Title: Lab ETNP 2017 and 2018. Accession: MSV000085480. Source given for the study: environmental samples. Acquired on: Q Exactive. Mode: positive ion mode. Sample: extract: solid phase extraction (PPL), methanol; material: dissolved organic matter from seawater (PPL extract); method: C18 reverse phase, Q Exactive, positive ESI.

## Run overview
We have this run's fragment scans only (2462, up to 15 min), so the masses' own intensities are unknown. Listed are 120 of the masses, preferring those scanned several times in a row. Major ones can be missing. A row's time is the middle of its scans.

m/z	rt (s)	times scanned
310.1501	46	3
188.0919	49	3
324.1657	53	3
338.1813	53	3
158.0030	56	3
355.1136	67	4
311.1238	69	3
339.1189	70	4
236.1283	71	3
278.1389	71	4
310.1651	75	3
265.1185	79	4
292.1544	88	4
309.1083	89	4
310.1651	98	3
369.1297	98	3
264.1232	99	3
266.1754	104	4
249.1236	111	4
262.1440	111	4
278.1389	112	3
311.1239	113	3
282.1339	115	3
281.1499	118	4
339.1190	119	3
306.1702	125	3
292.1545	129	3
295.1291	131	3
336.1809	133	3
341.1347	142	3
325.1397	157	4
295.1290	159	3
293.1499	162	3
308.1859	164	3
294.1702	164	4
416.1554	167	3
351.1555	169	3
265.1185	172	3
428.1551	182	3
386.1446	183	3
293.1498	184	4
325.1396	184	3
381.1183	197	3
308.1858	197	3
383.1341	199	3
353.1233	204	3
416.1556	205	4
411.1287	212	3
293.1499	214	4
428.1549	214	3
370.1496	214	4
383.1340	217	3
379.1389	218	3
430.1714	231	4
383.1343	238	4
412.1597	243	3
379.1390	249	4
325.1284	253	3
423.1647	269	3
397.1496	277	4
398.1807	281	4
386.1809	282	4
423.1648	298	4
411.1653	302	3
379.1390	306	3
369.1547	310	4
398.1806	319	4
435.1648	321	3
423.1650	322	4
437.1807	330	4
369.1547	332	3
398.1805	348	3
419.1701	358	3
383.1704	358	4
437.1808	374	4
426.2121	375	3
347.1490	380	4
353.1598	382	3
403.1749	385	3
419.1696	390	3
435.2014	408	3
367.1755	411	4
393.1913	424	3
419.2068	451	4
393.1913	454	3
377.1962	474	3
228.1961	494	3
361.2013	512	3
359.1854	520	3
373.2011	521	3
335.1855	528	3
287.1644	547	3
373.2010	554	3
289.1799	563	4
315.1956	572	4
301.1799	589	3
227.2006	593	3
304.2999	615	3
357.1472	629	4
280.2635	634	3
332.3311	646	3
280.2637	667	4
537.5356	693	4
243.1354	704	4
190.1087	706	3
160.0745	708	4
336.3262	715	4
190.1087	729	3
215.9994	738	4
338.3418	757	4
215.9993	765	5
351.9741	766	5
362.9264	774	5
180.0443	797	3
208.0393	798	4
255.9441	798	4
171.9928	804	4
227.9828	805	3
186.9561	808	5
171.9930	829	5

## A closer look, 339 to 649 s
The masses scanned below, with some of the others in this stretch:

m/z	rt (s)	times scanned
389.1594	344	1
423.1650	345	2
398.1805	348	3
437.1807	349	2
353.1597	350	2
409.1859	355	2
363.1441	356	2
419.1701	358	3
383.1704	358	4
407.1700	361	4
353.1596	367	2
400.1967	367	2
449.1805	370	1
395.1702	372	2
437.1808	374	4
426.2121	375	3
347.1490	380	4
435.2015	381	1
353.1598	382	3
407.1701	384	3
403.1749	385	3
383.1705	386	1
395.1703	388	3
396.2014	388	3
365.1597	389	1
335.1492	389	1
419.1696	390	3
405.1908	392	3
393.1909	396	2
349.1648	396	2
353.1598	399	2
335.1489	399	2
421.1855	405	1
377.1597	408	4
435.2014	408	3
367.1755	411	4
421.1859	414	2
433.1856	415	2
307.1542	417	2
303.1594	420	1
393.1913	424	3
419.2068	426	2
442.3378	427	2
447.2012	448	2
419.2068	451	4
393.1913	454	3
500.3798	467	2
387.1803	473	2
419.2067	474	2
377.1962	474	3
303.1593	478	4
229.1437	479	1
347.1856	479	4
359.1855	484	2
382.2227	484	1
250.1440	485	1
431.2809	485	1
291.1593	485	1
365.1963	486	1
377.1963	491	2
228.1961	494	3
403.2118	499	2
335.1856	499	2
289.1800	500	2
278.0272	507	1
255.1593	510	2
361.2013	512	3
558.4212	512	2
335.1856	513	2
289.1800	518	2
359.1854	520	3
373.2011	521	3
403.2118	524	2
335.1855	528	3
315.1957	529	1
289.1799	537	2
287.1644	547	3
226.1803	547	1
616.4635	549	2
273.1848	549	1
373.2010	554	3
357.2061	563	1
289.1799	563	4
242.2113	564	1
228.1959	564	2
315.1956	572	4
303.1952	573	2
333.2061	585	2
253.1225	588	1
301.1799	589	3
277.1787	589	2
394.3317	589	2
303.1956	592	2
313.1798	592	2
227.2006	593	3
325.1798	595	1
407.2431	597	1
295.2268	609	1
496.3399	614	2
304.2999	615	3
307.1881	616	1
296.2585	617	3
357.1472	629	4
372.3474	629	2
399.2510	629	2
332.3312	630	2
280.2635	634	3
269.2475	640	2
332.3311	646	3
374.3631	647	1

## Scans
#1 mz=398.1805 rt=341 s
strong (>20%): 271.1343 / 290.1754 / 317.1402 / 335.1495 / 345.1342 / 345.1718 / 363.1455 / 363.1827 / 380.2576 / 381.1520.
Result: Ion formula C19H28NO8+; adduct and structure open.

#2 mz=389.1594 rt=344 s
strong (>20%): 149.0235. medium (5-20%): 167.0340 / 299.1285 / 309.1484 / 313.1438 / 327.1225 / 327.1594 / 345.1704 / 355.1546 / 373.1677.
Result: Tentative composition C21H25O7+. This scan alone may not settle the call. Estimated probability 0.77.
Peak formulas, by exact mass: 149.0235: C8H5O3+; 167.0340: C8H7O4+; 299.1285: C18H19O4+ (C3H6O3 lost); 309.1484: C20H21O3+ (CH4O4 lost); 313.1438: C19H21O4+ (C2H4O3 lost); 327.1225: C19H19O5+ (C2H6O2 lost); 327.1594: C20H23O4+ (CH2O3 lost); 345.1704: C20H25O5+ (CO2 lost)

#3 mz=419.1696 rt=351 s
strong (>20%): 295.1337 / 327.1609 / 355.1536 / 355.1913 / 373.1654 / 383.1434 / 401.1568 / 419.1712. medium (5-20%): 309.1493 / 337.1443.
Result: Reads as metal adduct ion. Estimated probability 0.63.

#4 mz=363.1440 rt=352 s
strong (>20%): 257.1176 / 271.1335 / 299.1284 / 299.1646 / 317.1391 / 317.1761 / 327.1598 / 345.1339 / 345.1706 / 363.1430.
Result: Ion formula C19H23O7+; adduct and structure open. Estimated probability 0.99.
Peak formulas, by exact mass: 257.1176: C16H17O3+; 271.1335: C17H19O3+ (C2H4O4 lost); 299.1284: C18H19O4+ (CH2O2 + H2O lost); 317.1391: C18H21O5+ (CH2O2 lost); 345.1339: C19H21O6+ (H2O lost); 363.1430: precursor

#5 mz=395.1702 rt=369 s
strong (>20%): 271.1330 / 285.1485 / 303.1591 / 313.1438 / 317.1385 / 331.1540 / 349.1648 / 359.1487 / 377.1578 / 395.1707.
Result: Likely formula C20H26O8 ([M+H]+, ion C20H27O8+). Estimated probability 0.89.
Peak formulas, by exact mass: 271.1330: C17H19O3+; 285.1485: C18H21O3+; 303.1591: C18H23O4+ (C2H4O4 lost); 313.1438: C19H21O4+; 317.1385: C18H21O5+ (C2H6O3 lost); 331.1540: C19H23O5+ (CH2O2 + H2O lost); 349.1648: C19H25O6+ (CH2O2 lost); 359.1487: C20H23O6+ (2 H2O lost); 395.1707: precursor

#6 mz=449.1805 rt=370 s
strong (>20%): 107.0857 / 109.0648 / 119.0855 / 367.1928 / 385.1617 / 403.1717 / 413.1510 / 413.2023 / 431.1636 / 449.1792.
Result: Likely formula C23H28O9 ([M+H]+, ion C23H29O9+). This scan alone may not settle the call. Estimated probability 0.77.
Peak formulas, by exact mass: 107.0857: C8H11+; 109.0648: C7H9O+; 119.0855: C9H11+; 449.1792: precursor

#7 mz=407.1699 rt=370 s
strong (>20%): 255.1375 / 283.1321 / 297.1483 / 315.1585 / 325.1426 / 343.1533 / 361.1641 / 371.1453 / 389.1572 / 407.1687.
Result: Likely formula C21H26O8 ([M+H]+, ion C21H27O8+). Estimated probability 0.84.
Peak formulas, by exact mass: 255.1375: C17H19O2+; 297.1483: C19H21O3+; 315.1585: C19H23O4+ (C2H4O4 lost); 361.1641: C20H25O6+ (CH2O2 lost); 407.1687: precursor

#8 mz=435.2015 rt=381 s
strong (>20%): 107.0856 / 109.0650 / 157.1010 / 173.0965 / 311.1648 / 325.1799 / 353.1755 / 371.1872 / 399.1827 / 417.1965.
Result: Likely formula C23H30O8 ([M+H]+, ion C23H31O8+). Estimated probability 0.81.
Peak formulas, by exact mass: 107.0856: C8H11+; 109.0650: C7H9O+; 157.1010: C12H13+; 173.0965: C12H13O+; 311.1648: C20H23O3+; 325.1799: C21H25O3+; 353.1755: C22H25O4+

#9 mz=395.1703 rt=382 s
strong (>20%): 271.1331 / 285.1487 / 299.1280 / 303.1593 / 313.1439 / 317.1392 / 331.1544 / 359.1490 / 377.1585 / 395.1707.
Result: Likely formula C20H26O8 ([M+H]+, ion C20H27O8+). Estimated probability 0.88.
Peak formulas, by exact mass: 271.1331: C17H19O3+; 285.1487: C18H21O3+; 299.1280: C18H19O4+; 303.1593: C18H23O4+ (C2H4O4 lost); 313.1439: C19H21O4+; 317.1392: C18H21O5+ (C2H6O3 lost); 331.1544: C19H23O5+ (CH2O2 + H2O lost); 359.1490: C20H23O6+ (2 H2O lost); 395.1707: precursor

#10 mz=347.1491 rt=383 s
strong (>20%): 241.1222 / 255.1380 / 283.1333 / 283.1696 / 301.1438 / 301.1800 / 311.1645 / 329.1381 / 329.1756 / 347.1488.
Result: Likely formula C19H22O6 ([M+H]+, ion C19H23O6+). Estimated probability 0.78.
Candidates for C19H22O6 [M+H]+, with the chance of each: Gibberellic acid, C=C1CC23CC1(O)CCC2C12C=CC(O)C(C)(C(=O)O1)C2C3C(=O)O 0.09; Ponalactone A, CC(C)C1OC(=O)C=C2C1=CC1OC(=O)C3(C)C(O)C4OC4C2(C)C13 0.06; not listed 0.85
Peak formulas, by exact mass: 241.1222: C16H17O2+; 255.1380: C17H19O2+ (C2H4O4 lost); 283.1333: C18H19O3+ (CH2O2 + H2O lost); 301.1438: C18H21O4+ (CH2O2 lost); 329.1381: C19H21O5+ (H2O lost); 347.1488: precursor

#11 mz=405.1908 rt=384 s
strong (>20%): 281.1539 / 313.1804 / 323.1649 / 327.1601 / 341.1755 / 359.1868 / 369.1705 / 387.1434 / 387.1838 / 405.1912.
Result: Likely formula C22H28O7 ([M+H]+, ion C22H29O7+). Estimated probability 0.83.
Peak formulas, by exact mass: 281.1539: C19H21O2+; 313.1804: C20H25O3+ (C2H4O4 lost); 323.1649: C21H23O3+; 327.1601: C20H23O4+ (C2H6O3 lost); 341.1755: C21H25O4+ (CH2O2 + H2O lost); 359.1868: C21H27O5+ (CH2O2 lost); 369.1705: C22H25O5+ (2 H2O lost); 405.1912: precursor

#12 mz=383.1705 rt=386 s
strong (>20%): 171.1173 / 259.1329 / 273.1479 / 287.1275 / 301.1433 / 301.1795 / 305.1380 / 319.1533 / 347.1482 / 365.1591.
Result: Likely formula C19H26O8 ([M+H]+, ion C19H27O8+). Estimated probability 0.92.
Peak formulas, by exact mass: 171.1173: C13H15+; 259.1329: C16H19O3+; 273.1479: C17H21O3+; 287.1275: C17H19O4+; 301.1433: C18H21O4+; 305.1380: C17H21O5+ (C2H6O3 lost); 347.1482: C19H23O6+ (2 H2O lost); 365.1591: C19H25O7+ (H2O lost)

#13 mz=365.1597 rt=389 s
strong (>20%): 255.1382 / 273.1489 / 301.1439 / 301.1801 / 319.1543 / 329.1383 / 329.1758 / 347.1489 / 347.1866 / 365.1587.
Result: Likely formula C19H24O7 ([M+H]+, ion C19H25O7+). Estimated probability 0.89.
Peak formulas, by exact mass: 255.1382: C17H19O2+; 273.1489: C17H21O3+ (C2H4O4 lost); 301.1439: C18H21O4+ (CH2O2 + H2O lost); 319.1543: C18H23O5+ (CH2O2 lost); 329.1383: C19H21O5+ (2 H2O lost); 347.1489: C19H23O6+ (H2O lost); 365.1587: precursor

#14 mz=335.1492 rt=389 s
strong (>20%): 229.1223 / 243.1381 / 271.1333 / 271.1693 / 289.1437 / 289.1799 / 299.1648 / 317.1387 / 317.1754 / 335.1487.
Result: Likely formula C18H22O6 ([M+H]+, ion C18H23O6+). Estimated probability 0.74.
Peak formulas, by exact mass: 229.1223: C15H17O2+; 243.1381: C16H19O2+ (C2H4O4 lost); 271.1333: C17H19O3+ (CH2O2 + H2O lost); 289.1437: C17H21O4+ (CH2O2 lost); 317.1387: C18H21O5+ (H2O lost); 335.1487: precursor

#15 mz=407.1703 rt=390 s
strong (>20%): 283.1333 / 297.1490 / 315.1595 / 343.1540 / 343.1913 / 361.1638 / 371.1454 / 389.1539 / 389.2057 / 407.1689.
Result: Likely formula C21H26O8 ([M+H]+, ion C21H27O8+). Estimated probability 0.84.
Peak formulas, by exact mass: 283.1333: C18H19O3+; 297.1490: C19H21O3+; 315.1595: C19H23O4+ (C2H4O4 lost); 343.1540: C20H23O5+ (CH2O2 + H2O lost); 361.1638: C20H25O6+ (CH2O2 lost); 407.1689: precursor

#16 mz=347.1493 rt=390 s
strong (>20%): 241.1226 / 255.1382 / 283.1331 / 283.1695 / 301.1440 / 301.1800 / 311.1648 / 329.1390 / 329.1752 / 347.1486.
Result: Likely formula C19H22O6 ([M+H]+, ion C19H23O6+). Estimated probability 0.77.
Candidates for C19H22O6 [M+H]+, with the chance of each: Gibberellic acid, C=C1CC23CC1(O)CCC2C12C=CC(O)C(C)(C(=O)O1)C2C3C(=O)O 0.17; Ponalactone A, CC(C)C1OC(=O)C=C2C1=CC1OC(=O)C3(C)C(O)C4OC4C2(C)C13 0.06; not listed 0.77
Peak formulas, by exact mass: 241.1226: C16H17O2+; 255.1382: C17H19O2+ (C2H4O4 lost); 283.1331: C18H19O3+ (CH2O2 + H2O lost); 301.1440: C18H21O4+ (CH2O2 lost); 329.1390: C19H21O5+ (H2O lost); 347.1486: precursor

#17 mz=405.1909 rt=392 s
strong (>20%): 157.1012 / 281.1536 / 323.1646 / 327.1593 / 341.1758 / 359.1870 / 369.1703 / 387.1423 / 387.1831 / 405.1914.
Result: Likely formula C22H28O7 ([M+H]+, ion C22H29O7+). Estimated probability 0.83.
Peak formulas, by exact mass: 157.1012: C12H13+; 281.1536: C19H21O2+; 323.1646: C21H23O3+; 327.1593: C20H23O4+ (C2H6O3 lost); 341.1758: C21H25O4+ (CH2O2 + H2O lost); 369.1703: C22H25O5+ (2 H2O lost); 405.1914: precursor

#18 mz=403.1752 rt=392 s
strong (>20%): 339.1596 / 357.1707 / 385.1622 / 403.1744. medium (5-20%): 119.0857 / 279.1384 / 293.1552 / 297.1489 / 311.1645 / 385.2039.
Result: Likely formula C22H26O7 ([M+H]+, ion C22H27O7+). Estimated probability 0.82.
Peak formulas, by exact mass: 119.0857: C9H11+; 279.1384: C19H19O2+; 297.1489: C19H21O3+; 311.1645: C20H23O3+ (C2H4O4 lost); 339.1596: C21H23O4+ (CH2O2 + H2O lost); 357.1707: C21H25O5+ (CH2O2 lost); 403.1744: precursor

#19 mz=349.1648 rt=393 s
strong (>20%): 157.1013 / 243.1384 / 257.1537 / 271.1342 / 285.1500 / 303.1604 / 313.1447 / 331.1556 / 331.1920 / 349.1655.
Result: Likely formula C19H24O6 ([M+H]+, ion C19H25O6+). Estimated probability 0.87.
Peak formulas, by exact mass: 157.1013: C12H13+; 243.1384: C16H19O2+; 257.1537: C17H21O2+ (C2H4O4 lost); 313.1447: C19H21O4+ (2 H2O lost); 349.1655: precursor

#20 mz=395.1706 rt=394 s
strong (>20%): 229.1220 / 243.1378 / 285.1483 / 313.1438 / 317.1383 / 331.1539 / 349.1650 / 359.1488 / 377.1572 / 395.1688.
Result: Likely formula C20H26O8 ([M+H]+, ion C20H27O8+). Estimated probability 0.87.
Peak formulas, by exact mass: 229.1220: C15H17O2+; 243.1378: C16H19O2+; 285.1483: C18H21O3+; 313.1438: C19H21O4+; 317.1383: C18H21O5+ (C2H6O3 lost); 331.1539: C19H23O5+ (CH2O2 + H2O lost); 349.1650: C19H25O6+ (CH2O2 lost); 359.1488: C20H23O6+ (2 H2O lost); 395.1688: precursor

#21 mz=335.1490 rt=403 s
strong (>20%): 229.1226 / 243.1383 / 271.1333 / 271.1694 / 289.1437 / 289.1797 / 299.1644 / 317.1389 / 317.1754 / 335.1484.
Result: Likely formula C18H22O6 ([M+H]+, ion C18H23O6+). Estimated probability 0.74.
Peak formulas, by exact mass: 229.1226: C15H17O2+; 243.1383: C16H19O2+ (C2H4O4 lost); 271.1333: C17H19O3+ (CH2O2 + H2O lost); 289.1437: C17H21O4+ (CH2O2 lost); 317.1389: C18H21O5+ (H2O lost); 335.1484: precursor

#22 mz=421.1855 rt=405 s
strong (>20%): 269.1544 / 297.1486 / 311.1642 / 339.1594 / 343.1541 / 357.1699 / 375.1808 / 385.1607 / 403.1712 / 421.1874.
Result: Likely formula C22H28O8 ([M+H]+, ion C22H29O8+). Estimated probability 0.86.
Candidates for C22H28O8 [M+H]+, with the chance of each: CC1CC12C(=O)C1=C(C(=O)C2O)C2(C)CCCC(C)(CC(=O)O)C2C(O)C1OC=O 0.10; not listed 0.90
Peak formulas, by exact mass: 269.1544: C18H21O2+; 297.1486: C19H21O3+; 311.1642: C20H23O3+; 339.1594: C21H23O4+; 343.1541: C20H23O5+ (C2H6O3 lost); 357.1699: C21H25O5+ (CH2O2 + H2O lost); 375.1808: C21H27O6+ (CH2O2 lost); 421.1874: precursor

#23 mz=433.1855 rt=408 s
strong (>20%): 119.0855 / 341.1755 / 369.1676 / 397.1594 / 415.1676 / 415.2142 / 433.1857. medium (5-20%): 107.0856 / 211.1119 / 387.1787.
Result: Likely formula C23H28O8 ([M+H]+, ion C23H29O8+). Estimated probability 0.73.
Peak formulas, by exact mass: 107.0856: C8H11+; 119.0855: C9H11+; 211.1119: C15H15O+; 341.1755: C21H25O4+ (C2H4O4 lost); 433.1857: precursor

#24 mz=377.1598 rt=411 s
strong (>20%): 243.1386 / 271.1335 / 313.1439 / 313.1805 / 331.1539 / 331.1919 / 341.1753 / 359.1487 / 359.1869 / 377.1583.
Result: Ion formula C20H25O7+; adduct and structure open. Estimated probability 1.00.
Peak formulas, by exact mass: 243.1386: C16H19O2+; 271.1335: C17H19O3+; 313.1439: C19H21O4+ (CH2O2 + H2O lost); 331.1539: C19H23O5+ (CH2O2 lost); 359.1487: C20H23O6+ (H2O lost); 377.1583: precursor

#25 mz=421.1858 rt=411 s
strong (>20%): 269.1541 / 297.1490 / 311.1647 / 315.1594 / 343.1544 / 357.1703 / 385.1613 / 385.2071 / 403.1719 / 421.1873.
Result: Likely formula C22H28O8 ([M+H]+, ion C22H29O8+). Estimated probability 0.89.
Peak formulas, by exact mass: 269.1541: C18H21O2+; 297.1490: C19H21O3+; 311.1647: C20H23O3+; 315.1594: C19H23O4+; 343.1544: C20H23O5+ (C2H6O3 lost); 357.1703: C21H25O5+ (CH2O2 + H2O lost); 421.1873: precursor

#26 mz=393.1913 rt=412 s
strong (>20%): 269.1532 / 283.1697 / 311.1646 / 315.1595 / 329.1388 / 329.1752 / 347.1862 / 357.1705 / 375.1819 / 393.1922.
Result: Likely formula C21H28O7 ([M+H]+, ion C21H29O7+). Estimated probability 0.88.
Peak formulas, by exact mass: 269.1532: C18H21O2+; 283.1697: C19H23O2+; 311.1646: C20H23O3+; 315.1595: C19H23O4+ (C2H6O3 lost); 329.1388: C19H21O5+; 329.1752: C20H25O4+ (CH2O2 + H2O lost); 347.1862: C20H27O5+ (CH2O2 lost); 357.1705: C21H25O5+ (2 H2O lost); 393.1922: precursor

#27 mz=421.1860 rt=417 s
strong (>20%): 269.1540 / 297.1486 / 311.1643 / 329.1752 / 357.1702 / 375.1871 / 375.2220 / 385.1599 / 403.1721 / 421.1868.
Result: Tentative composition C22H29O8+. Estimated probability 0.80.
Peak formulas, by exact mass: 269.1540: C18H21O2+; 297.1486: C19H21O3+; 311.1643: C20H23O3+; 329.1752: C20H25O4+ (C2H4O4 lost); 357.1702: C21H25O5+ (CH2O2 + H2O lost); 421.1868: precursor

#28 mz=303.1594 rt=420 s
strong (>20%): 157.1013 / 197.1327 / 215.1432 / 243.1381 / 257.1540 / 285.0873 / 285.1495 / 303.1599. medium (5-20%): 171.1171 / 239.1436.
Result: Tentative composition C18H23O4+. Estimated probability 0.80.
Peak formulas, by exact mass: 157.1013: C12H13+; 171.1171: C13H15+; 197.1327: C15H17+; 215.1432: C15H19O+ (C3H4O3 lost); 239.1436: C17H19O+ (CH2O2 + H2O lost); 243.1381: C16H19O2+ (C2H4O2 lost); 257.1540: C17H21O2+ (CH2O2 lost); 285.1495: C18H21O3+ (H2O lost); 303.1599: precursor

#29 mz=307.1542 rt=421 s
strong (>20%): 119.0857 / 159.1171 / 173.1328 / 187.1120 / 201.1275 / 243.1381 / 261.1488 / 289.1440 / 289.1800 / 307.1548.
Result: Likely formula C17H22O5 ([M+H]+, ion C17H23O5+). Estimated probability 0.80.
Peak formulas, by exact mass: 119.0857: C9H11+; 159.1171: C12H15+; 173.1328: C13H17+; 187.1120: C13H15O+; 201.1275: C14H17O+; 243.1381: C16H19O2+ (CH2O2 + H2O lost); 261.1488: C16H21O3+ (CH2O2 lost); 289.1440: C17H21O4+ (H2O lost); 307.1548: precursor

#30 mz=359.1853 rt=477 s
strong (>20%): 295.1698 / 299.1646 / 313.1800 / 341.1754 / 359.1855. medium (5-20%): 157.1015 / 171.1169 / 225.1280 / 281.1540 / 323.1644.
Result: Ion formula C21H27O5+; adduct and structure open. Estimated probability 1.00.
Peak formulas, by exact mass: 157.1015: C12H13+; 171.1169: C13H15+; 225.1280: C16H17O+; 281.1540: C19H21O2+ (C2H6O3 lost); 295.1698: C20H23O2+ (CH2O2 + H2O lost); 299.1646: C19H23O3+ (C2H4O2 lost); 313.1800: C20H25O3+ (CH2O2 lost); 323.1644: C21H23O3+ (2 H2O lost); 341.1754: C21H25O4+ (H2O lost); 359.1855: precursor

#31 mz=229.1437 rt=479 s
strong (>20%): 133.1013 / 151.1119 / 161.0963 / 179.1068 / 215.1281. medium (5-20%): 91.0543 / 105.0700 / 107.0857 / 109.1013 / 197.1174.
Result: Likely formula C12H20O4 ([M+H]+, ion C12H21O4+). Estimated probability 0.99.
Peak formulas, by exact mass: 91.0543: C7H7+; 105.0700: C8H9+; 107.0857: C8H11+; 109.1013: C8H13+; 133.1013: C10H13+; 151.1119: C10H15O+ (C2H6O3 lost); 161.0963: C11H13O+; 179.1068: C11H15O2+; 197.1174: C11H17O3+ (CH4O lost); 215.1281: C11H19O4+ (CH2 lost)

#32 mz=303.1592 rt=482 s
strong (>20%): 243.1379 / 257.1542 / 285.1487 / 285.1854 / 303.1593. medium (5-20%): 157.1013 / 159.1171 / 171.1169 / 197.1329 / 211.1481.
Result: Ion formula C18H23O4+; adduct and structure open. Estimated probability 1.00.
Peak formulas, by exact mass: 157.1013: C12H13+; 159.1171: C12H15+; 171.1169: C13H15+; 197.1329: C15H17+; 211.1481: C16H19+ (C2H4O4 lost); 243.1379: C16H19O2+ (C2H4O2 lost); 257.1542: C17H21O2+ (CH2O2 lost); 285.1487: C18H21O3+ (H2O lost); 303.1593: precursor

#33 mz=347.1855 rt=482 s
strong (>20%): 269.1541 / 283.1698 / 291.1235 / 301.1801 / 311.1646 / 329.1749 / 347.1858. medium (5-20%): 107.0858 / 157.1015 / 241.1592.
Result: Ion formula C20H27O5+; adduct and structure open. Estimated probability 1.00.
Peak formulas, by exact mass: 107.0858: C8H11+; 157.1015: C12H13+; 241.1592: C17H21O+; 269.1541: C18H21O2+ (C2H6O3 lost); 283.1698: C19H23O2+ (CH2O2 + H2O lost); 291.1235: C16H19O5+ (C4H8 lost); 301.1801: C19H25O3+ (CH2O2 lost); 311.1646: C20H23O3+ (2 H2O lost); 329.1749: C20H25O4+ (H2O lost); 347.1858: precursor

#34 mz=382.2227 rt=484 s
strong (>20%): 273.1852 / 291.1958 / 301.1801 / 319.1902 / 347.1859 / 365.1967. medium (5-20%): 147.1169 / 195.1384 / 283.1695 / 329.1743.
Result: Likely formula C20H28O6 ([M+NH4]+, ion C20H32NO6+). Estimated probability 1.00.
Peak formulas, by exact mass: 147.1169: C11H15+; 195.1384: C12H19O2+; 273.1852: C18H25O2+; 283.1695: C19H23O2+; 291.1958: C18H27O3+ (C2H5NO3 lost); 301.1801: C19H25O3+; 319.1902: C19H27O4+ (CH5NO2 lost); 329.1743: C20H25O4+ (2 H2O + NH3 lost); 347.1859: C20H27O5+ (H2O + NH3 lost); 365.1967: C20H29O6+ (NH3 lost)

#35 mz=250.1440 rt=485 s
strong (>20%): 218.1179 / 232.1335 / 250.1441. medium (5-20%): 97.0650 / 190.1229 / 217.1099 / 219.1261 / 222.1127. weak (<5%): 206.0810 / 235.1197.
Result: Ion formula C14H20NO3+; adduct and structure open. Estimated probability 0.99.
Peak formulas, by exact mass: 97.0650: C6H9O+; 190.1229: C12H16NO+ (C2H4O2 lost); 206.0810: C11H12NO3+ (C3H8 lost); 217.1099: C13H15NO2+•; 218.1179: C13H16NO2+ (CH4O lost); 219.1261: C13H17NO2+•; 222.1127: C12H16NO3+ (C2H4 lost); 232.1335: C14H18NO2+ (H2O lost); 235.1197: C13H17NO3+•; 250.1441: precursor

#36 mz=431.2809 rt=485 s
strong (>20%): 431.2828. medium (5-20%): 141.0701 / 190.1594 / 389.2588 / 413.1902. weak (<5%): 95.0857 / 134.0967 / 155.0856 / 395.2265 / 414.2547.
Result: Likely formula C27H34N4O ([M+H]+, ion C27H35N4O+). Estimated probability 0.87.
Peak formulas, by exact mass: 95.0857: C7H11+; 134.0967: C9H12N+; 141.0701: C11H9+; 155.0856: C12H11+; 190.1594: C13H20N+; 389.2588: C26H33N2O+ (CH2N2 lost); 414.2547: C27H32N3O+ (NH3 lost); 431.2828: precursor

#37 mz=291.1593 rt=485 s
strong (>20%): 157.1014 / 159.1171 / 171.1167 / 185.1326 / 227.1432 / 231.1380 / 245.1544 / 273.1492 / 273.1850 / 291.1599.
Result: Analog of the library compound (CC(C(=O)O)=C1CCC2(C)CCC(=O)C(C)C2C1=O); mass difference +26.0157, +C2H2. 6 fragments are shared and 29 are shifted. Likely C17H22O4, observed as [M+H]+. The formula is firmer than the structure.
Peak formulas, by exact mass: 157.1014: C12H13+; 159.1171: C12H15+; 171.1167: C13H15+; 185.1326: C14H17+; 227.1432: C16H19O+ (CH2O2 + H2O lost); 231.1380: C15H19O2+ (C2H4O2 lost); 245.1544: C16H21O2+ (CH2O2 lost); 273.1492: C17H21O3+ (H2O lost); 291.1599: precursor

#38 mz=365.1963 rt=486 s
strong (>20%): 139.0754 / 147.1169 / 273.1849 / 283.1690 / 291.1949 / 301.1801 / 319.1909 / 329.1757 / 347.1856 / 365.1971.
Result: Comes out with scan 34, and the two masses fit one molecule, C20H28O6, as [M+NH4]+ there and [M+H]+ here. The ion is then C20H29O6+.
Peak formulas, by exact mass: 139.0754: C8H11O2+; 147.1169: C11H15+; 273.1849: C18H25O2+ (C2H4O4 lost); 283.1690: C19H23O2+; 291.1949: C18H27O3+ (C2H2O3 lost); 301.1801: C19H25O3+ (CH2O2 + H2O lost); 319.1909: C19H27O4+ (CH2O2 lost); 329.1757: C20H25O4+ (2 H2O lost); 347.1856: C20H27O5+ (H2O lost); 365.1971: precursor

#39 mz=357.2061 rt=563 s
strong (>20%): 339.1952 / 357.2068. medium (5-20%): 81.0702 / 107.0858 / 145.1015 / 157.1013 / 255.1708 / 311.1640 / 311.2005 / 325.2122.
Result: Ion formula C22H29O4+; adduct and structure open. Estimated probability 0.99.
Peak formulas, by exact mass: 81.0702: C6H9+; 107.0858: C8H11+; 145.1015: C11H13+; 157.1013: C12H13+; 311.1640: C20H23O3+ (C2H6O lost); 311.2005: C21H27O2+ (CH2O2 lost); 339.1952: C22H27O3+ (H2O lost); 357.2068: precursor

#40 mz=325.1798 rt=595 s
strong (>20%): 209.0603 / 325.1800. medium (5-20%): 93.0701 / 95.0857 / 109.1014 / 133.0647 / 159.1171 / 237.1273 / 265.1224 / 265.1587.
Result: Ion formula C21H25O3+; adduct and structure open. Estimated probability 0.98.
Peak formulas, by exact mass: 93.0701: C7H9+; 95.0857: C7H11+; 109.1014: C8H13+; 133.0647: C9H9O+; 159.1171: C12H15+; 209.0603: C14H9O2+; 237.1273: C17H17O+ (C4H8O2 lost); 265.1224: C18H17O2+ (C3H8O lost); 265.1587: C19H21O+ (C2H4O2 lost); 325.1800: precursor

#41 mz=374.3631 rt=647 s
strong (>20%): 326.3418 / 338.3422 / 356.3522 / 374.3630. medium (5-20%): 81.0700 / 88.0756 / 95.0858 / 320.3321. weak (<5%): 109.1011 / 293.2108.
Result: Likely formula C22H47NO3 ([M+H]+, ion C22H48NO3+). Estimated probability 0.96.
Peak formulas, by exact mass: 81.0700: C6H9+; 88.0756: C4H10NO+; 95.0858: C7H11+; 109.1011: C8H13+; 320.3321: C22H42N+ (3 H2O lost); 326.3418: C21H44NO+ (CH4O2 lost); 338.3422: C22H44NO+ (2 H2O lost); 356.3522: C22H46NO2+ (H2O lost); 374.3630: precursor

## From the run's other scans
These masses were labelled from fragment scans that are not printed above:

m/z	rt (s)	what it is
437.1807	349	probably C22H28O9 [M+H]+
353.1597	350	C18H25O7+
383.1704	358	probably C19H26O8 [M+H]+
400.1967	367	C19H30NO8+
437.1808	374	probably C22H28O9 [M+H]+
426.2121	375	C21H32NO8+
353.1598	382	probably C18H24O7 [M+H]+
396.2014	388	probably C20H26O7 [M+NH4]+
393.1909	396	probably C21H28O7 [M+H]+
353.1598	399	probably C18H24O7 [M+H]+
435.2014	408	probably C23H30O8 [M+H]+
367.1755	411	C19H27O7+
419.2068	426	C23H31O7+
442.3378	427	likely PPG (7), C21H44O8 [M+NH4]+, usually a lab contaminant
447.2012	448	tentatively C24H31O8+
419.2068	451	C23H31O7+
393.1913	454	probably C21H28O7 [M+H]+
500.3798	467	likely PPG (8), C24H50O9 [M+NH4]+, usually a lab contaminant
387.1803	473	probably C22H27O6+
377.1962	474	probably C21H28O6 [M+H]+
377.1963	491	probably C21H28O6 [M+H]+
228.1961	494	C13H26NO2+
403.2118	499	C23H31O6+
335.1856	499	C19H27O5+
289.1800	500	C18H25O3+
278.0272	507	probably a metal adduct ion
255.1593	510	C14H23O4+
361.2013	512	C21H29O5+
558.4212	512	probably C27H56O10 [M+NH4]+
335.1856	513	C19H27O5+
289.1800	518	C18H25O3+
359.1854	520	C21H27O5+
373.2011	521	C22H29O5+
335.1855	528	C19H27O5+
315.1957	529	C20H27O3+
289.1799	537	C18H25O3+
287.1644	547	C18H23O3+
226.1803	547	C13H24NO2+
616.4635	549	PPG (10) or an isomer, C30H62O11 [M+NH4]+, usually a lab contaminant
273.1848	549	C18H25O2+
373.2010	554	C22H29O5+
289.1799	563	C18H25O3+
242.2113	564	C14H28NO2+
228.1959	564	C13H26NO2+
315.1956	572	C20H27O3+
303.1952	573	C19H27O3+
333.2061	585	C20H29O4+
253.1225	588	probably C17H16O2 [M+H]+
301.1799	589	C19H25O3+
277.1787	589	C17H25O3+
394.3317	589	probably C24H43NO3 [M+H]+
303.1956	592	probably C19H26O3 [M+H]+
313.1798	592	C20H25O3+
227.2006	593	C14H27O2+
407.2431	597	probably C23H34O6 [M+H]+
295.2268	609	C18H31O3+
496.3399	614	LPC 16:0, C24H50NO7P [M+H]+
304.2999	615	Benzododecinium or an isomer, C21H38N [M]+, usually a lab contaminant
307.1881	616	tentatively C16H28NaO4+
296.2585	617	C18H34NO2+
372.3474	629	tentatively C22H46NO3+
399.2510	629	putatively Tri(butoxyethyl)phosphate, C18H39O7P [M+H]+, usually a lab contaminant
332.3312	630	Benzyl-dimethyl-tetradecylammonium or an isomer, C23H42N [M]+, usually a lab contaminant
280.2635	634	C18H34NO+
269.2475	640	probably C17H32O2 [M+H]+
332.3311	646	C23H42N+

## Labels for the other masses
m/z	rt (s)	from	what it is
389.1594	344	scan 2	tentatively C21H25O7+
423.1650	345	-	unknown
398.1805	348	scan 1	probably C19H28NO8+
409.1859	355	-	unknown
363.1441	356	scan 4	C19H23O7+
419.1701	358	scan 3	probably a metal adduct ion
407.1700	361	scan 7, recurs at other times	probably C21H26O8 [M+H]+ (perhaps background, or a peak's tail)
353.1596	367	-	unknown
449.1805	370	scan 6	probably C23H28O9 [M+H]+
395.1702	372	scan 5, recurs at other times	probably C20H26O8 [M+H]+ (perhaps background, or a peak's tail)
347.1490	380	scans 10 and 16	probably C19H22O6 [M+H]+
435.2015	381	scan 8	probably C23H30O8 [M+H]+
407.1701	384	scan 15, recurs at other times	probably C21H26O8 [M+H]+ (perhaps background, or a peak's tail)
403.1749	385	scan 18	probably C22H26O7 [M+H]+
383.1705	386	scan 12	probably C19H26O8 [M+H]+
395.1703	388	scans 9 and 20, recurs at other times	probably C20H26O8 [M+H]+ (perhaps background, or a peak's tail)
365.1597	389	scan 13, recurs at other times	probably C19H24O7 [M+H]+ (perhaps background, or a peak's tail)
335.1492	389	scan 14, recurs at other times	probably C18H22O6 [M+H]+ (perhaps background, or a peak's tail)
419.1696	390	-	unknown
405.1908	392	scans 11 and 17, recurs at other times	probably C22H28O7 [M+H]+ (perhaps background, or a peak's tail)
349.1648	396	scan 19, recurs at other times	probably C19H24O6 [M+H]+ (perhaps background, or a peak's tail)
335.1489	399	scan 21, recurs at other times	probably C18H22O6 [M+H]+ (perhaps background, or a peak's tail)
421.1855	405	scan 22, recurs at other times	probably C22H28O8 [M+H]+ (perhaps background, or a peak's tail)
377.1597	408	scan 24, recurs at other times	C20H25O7+ (perhaps background, or a peak's tail)
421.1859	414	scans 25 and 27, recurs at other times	probably C22H28O8 [M+H]+ (perhaps background, or a peak's tail)
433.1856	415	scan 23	probably C23H28O8 [M+H]+
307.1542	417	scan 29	probably C17H22O5 [M+H]+
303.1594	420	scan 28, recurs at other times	tentatively C18H23O4+ (perhaps background, or a peak's tail)
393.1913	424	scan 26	probably C21H28O7 [M+H]+
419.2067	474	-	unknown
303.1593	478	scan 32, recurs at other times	C18H23O4+ (perhaps background, or a peak's tail)
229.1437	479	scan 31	probably C12H20O4 [M+H]+
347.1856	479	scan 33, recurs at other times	C20H27O5+ (perhaps background, or a peak's tail)
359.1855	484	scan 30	C21H27O5+
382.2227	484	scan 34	probably C20H28O6 [M+NH4]+
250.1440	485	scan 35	C14H20NO3+
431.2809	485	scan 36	probably C27H34N4O [M+H]+
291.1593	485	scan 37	probably C17H22O4 [M+H]+
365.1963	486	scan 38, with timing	probably [M+H]+ of the molecule that gives 382.2227 (C20H28O6)
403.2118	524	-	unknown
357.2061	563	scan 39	C22H29O4+
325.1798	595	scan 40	C21H25O3+
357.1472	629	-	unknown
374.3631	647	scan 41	probably C22H47NO3 [M+H]+

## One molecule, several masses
- At 484 s, 2 masses probably come from one molecule, C20H28O6: 382.2227 [M+NH4]+ and 365.1963 [M+H]+.